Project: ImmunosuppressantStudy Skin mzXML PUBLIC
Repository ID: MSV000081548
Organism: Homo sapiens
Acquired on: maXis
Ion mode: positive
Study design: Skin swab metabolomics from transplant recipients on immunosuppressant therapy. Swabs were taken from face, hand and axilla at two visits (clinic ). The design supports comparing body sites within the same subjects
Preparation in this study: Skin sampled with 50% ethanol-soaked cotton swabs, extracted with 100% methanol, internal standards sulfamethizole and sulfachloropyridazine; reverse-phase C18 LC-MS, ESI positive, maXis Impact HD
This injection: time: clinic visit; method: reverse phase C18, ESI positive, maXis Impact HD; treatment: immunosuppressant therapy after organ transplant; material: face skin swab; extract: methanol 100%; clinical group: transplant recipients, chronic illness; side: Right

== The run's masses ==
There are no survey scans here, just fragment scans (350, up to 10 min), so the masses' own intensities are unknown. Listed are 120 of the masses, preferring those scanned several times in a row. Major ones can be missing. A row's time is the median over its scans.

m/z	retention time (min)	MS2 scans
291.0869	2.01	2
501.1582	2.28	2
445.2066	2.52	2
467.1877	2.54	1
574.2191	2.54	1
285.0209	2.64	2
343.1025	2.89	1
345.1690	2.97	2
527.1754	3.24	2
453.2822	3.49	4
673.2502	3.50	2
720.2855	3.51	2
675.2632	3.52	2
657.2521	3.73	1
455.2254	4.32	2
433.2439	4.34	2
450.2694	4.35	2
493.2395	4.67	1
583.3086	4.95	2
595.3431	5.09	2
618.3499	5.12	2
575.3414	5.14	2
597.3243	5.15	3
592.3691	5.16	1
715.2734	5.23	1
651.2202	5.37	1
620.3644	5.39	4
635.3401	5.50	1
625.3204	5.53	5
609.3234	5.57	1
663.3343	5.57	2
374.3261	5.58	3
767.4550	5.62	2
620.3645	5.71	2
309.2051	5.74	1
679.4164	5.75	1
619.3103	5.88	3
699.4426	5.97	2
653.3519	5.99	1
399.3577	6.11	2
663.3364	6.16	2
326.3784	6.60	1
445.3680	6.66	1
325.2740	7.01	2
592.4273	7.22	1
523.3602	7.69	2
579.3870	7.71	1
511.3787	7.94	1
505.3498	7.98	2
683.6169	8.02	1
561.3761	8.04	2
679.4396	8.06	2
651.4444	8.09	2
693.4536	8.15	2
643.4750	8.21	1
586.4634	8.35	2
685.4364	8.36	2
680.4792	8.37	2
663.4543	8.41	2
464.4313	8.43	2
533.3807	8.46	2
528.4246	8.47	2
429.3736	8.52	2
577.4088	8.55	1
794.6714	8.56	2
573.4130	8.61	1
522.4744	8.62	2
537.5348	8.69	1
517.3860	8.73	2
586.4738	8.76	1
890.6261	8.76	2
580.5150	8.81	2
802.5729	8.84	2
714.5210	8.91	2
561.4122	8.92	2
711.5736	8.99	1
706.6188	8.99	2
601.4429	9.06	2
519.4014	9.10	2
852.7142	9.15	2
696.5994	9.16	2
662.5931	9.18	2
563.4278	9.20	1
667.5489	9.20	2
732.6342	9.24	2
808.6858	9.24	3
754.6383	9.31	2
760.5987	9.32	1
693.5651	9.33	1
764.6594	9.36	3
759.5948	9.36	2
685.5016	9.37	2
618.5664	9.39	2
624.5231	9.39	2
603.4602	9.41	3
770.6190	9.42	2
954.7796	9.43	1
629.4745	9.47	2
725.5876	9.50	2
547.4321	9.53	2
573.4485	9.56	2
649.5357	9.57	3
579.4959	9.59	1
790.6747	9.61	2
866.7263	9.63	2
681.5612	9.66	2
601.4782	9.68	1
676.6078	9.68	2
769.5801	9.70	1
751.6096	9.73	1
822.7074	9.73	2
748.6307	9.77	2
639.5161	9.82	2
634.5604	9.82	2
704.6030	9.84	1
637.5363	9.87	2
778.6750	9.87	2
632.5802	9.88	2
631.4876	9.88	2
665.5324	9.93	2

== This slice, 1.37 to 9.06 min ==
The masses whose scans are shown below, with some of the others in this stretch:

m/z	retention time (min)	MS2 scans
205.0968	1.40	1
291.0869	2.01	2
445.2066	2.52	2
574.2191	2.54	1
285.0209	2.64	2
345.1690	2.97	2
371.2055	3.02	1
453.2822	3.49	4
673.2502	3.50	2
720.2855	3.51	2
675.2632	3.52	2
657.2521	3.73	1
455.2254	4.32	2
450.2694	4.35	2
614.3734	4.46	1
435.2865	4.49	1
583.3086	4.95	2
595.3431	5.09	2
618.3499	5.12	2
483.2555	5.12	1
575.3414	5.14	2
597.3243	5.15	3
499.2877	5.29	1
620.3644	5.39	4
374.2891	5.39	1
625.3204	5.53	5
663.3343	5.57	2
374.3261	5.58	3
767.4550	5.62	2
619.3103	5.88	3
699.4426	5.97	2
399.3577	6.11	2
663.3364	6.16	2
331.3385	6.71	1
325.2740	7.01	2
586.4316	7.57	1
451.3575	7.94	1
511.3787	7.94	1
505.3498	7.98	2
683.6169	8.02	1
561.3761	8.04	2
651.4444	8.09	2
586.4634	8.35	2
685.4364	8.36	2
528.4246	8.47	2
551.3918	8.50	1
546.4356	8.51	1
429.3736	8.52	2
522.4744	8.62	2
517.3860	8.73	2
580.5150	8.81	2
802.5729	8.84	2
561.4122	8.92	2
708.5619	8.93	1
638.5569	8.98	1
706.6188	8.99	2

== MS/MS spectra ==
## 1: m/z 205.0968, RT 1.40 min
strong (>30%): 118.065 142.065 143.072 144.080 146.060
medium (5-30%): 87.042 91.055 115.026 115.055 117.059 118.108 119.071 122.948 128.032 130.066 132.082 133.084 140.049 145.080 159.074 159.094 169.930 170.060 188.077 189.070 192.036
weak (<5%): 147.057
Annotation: Likely formula C11H12N2O2 ([M+H]+, ion C11H13N2O2+). This scan alone may not settle the call.

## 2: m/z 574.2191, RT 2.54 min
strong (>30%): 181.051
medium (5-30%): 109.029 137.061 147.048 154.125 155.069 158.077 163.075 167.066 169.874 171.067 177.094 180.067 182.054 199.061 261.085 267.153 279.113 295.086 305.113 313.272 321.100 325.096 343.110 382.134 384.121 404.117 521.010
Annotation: Fragments with one fitting formula: 109.029 C6H5O2+.

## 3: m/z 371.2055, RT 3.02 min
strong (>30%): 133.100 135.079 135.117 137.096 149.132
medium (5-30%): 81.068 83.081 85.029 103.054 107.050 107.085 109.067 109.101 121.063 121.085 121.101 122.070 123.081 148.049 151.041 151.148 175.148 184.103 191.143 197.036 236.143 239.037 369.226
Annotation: Ion formula probably C19H31O7+.

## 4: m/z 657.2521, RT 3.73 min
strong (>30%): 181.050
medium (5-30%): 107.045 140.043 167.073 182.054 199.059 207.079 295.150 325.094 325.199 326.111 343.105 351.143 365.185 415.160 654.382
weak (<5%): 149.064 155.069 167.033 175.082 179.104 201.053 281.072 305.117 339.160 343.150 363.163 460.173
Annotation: Ion formula probably C34H41O13+.

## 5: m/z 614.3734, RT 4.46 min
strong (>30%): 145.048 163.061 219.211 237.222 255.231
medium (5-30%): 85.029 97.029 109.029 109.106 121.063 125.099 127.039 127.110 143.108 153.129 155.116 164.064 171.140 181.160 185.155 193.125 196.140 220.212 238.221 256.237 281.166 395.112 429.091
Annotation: Ion formula probably C28H56NO13+.
Ranked candidates for C28H52O13 [M+NH4]+:
- O=C(O)CCCCCCCCCCCCCCCOC1OC(CO)C(O)C(O)C1OC1OC(CO)C(O)C(O)C1O (0.10)
- COC(=O)CCCCCCCCCCCCCCOC1OC(COC2OC(CO)C(O)C(O)C2O)C(O)C(O)C1O (0.08)
- COC(=O)CCCCCCCCCCCCCCOC1OC(CO)C(OC2OC(CO)C(O)C(O)C2O)C(O)C1O (0.06)
- O=C(O)CCCCCCCCCCCCCCCOC1OC(CO)C(OC2OC(CO)C(O)C(O)C2O)C(O)C1O (0.05)
- CC(CCCCCCCCCCCCCC(=O)O)OC1OC(CO)C(O)C(O)C1OC1OC(CO)C(O)C(O)C1O (0.04)
- other (0.67)

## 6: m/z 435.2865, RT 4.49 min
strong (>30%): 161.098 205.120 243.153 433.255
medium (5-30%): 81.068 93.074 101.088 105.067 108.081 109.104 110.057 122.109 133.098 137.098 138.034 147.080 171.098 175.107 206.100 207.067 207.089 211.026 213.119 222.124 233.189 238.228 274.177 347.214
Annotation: Fragments with one fitting formula: 108.081 C7H10N+.

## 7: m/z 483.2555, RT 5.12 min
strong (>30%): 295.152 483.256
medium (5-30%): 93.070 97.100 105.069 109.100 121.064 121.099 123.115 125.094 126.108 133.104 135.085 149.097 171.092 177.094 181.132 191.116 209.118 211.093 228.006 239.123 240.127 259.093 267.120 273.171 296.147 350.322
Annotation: Fragments with one fitting formula: 171.092 C11H11N2+, 149.097 C10H13O+, 93.070 C7H9+.

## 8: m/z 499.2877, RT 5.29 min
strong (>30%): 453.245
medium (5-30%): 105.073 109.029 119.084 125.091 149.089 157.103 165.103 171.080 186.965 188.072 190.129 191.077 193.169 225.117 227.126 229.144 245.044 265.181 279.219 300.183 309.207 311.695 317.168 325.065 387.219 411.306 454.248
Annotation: Precursor loses C2H6O to 453.245. Fragments with one fitting formula: 109.029 C6H5O2+.

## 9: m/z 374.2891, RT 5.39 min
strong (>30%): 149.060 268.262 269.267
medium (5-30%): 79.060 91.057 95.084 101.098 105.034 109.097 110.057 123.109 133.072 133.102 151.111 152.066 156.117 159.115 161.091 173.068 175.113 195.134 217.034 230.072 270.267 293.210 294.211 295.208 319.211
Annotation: Unknown.

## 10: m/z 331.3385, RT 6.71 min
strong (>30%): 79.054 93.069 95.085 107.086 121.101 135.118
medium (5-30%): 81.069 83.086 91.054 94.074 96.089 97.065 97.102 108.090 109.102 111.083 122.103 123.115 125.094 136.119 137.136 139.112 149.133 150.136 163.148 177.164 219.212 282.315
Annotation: Fragments with one fitting formula: 121.101 C9H13+, 107.086 C8H11+, 95.085 C7H11+, 93.069 C7H9+, 79.054 C6H7+.

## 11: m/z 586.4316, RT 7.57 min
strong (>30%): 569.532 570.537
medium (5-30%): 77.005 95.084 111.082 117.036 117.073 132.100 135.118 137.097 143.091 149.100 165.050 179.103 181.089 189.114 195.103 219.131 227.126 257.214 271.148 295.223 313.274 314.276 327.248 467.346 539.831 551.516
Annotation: Fragments with one fitting formula: 137.097 C9H13O+, 135.118 C10H15+.

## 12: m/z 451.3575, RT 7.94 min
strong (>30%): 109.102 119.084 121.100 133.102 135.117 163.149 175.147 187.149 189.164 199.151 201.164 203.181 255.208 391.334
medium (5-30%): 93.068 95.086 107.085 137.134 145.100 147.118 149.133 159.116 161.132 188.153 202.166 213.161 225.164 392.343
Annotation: Assigned ions: 391.334 C29H43+, 201.164 C15H21+, 189.164 C14H21+, 187.149 C14H19+. The ion is C31H47O2+.

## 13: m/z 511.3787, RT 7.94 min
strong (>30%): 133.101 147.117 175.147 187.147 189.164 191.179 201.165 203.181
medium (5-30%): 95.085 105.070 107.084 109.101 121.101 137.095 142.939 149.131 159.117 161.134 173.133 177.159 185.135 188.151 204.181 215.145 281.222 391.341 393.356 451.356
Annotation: Peaks explained: 203.181 C15H23+, 175.147 C13H19+. The ion is C33H51O4+.

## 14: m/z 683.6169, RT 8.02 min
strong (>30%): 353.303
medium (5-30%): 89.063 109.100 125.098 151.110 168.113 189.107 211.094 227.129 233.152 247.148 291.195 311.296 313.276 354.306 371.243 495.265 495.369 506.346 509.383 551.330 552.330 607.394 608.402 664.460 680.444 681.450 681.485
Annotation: Ion formula probably C42H83O6+.

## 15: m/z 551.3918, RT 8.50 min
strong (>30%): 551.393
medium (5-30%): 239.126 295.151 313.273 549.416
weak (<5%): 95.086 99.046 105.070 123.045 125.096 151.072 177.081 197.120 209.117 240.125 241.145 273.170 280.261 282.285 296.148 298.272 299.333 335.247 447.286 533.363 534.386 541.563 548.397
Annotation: Ion formula probably C30H56NaO7+.

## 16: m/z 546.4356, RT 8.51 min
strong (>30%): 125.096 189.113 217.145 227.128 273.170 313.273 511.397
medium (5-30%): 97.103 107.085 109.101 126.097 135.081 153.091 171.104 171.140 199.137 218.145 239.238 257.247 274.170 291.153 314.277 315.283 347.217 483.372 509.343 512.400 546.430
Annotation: Fragments: 313.273 C19H37O3+, 273.170 C14H25O5+, 125.096 C8H13O+. The ion is C30H60NO7+. Class: Glycerolipids.

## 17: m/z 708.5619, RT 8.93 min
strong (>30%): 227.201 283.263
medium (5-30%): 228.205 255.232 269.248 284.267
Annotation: Likely formula C38H74O10 ([M+NH4]+, ion C38H78NO10+).
Ranked candidates for C38H74O10 [M+NH4]+:
- CCCCCCCCCCCC(=O)OCCOCCOCCOCCOCCOCCOCCOC(=O)CCCCCCCCCCC (0.46)
- CCCCCCCCCCCCCCCC(=O)OCCOCCOCCOCCOCCOCCOCCOC(=O)CCCCCCC (0.03)
- other (0.51)

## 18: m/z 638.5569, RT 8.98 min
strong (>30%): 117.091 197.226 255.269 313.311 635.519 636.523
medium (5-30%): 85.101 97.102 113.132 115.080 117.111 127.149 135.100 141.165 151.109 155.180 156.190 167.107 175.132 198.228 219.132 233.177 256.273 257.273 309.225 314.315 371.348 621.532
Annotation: Fragments: 313.311 C20H41O2+, 255.269 C17H35O+, 197.226 C14H29+, 127.149 C9H19+, 117.091 C6H13O2+, 85.101 C6H13+. The ion is C35H76NO8+. Class: Organooxygen compounds.

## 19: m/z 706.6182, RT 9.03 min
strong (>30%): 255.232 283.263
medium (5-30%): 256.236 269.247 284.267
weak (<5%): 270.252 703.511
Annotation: Tentative formulas, best first: C40H84NO8+, score 0.66. If C40H84NO8+: fragment formulas: 283.263 C18H35O2+, 269.247 C17H33O2+, 255.232 C16H31O2+.

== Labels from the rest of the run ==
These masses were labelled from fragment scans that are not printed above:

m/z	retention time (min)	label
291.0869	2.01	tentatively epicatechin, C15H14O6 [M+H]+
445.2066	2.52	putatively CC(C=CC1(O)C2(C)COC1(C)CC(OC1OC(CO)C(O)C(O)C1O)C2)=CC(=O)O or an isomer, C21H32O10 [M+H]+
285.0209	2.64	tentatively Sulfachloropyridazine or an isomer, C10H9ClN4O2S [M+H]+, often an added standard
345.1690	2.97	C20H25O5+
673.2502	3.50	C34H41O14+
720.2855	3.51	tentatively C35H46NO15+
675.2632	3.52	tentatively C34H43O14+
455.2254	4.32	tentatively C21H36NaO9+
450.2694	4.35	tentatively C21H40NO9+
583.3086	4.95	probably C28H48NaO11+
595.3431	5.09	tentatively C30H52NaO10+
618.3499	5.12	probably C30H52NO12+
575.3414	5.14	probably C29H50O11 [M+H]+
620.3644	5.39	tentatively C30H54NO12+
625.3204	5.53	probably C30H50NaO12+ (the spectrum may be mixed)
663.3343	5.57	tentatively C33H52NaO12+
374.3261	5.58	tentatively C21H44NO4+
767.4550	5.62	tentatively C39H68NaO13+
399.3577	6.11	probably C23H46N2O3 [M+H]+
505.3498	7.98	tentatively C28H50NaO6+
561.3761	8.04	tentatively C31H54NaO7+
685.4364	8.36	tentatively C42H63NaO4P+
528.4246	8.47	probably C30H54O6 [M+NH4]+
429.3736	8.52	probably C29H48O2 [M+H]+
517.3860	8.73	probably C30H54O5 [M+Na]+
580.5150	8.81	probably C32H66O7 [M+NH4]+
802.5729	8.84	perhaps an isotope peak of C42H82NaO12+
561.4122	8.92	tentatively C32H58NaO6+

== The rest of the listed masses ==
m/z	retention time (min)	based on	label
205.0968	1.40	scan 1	probably C11H12N2O2 [M+H]+
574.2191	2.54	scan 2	unlabelled
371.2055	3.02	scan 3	tentatively C19H31O7+
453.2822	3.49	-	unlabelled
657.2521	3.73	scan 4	tentatively C34H41O13+
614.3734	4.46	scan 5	tentatively C28H56NO13+
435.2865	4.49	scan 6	unlabelled
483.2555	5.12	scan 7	unlabelled
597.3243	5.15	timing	probably [M+Na]+ of the molecule that gives 575.3414 (C29H50O11)
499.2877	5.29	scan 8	unlabelled
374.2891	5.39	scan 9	unlabelled
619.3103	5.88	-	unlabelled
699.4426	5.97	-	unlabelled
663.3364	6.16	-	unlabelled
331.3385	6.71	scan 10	unlabelled
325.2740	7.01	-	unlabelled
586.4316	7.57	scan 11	unlabelled
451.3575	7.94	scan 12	C31H47O2+
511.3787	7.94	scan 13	C33H51O4+
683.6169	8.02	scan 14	tentatively C42H83O6+
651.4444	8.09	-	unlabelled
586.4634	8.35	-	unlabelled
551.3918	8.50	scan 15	tentatively C30H56NaO7+
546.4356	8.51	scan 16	C30H60NO7+
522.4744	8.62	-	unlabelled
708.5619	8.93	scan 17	probably C38H74O10 [M+NH4]+
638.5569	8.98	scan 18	C35H76NO8+
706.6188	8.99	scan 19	unlabelled

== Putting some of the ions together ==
- At 5.14 min, 2 masses probably come from one molecule, C29H50O11: 575.3414 [M+H]+ and 597.3243 [M+Na]+.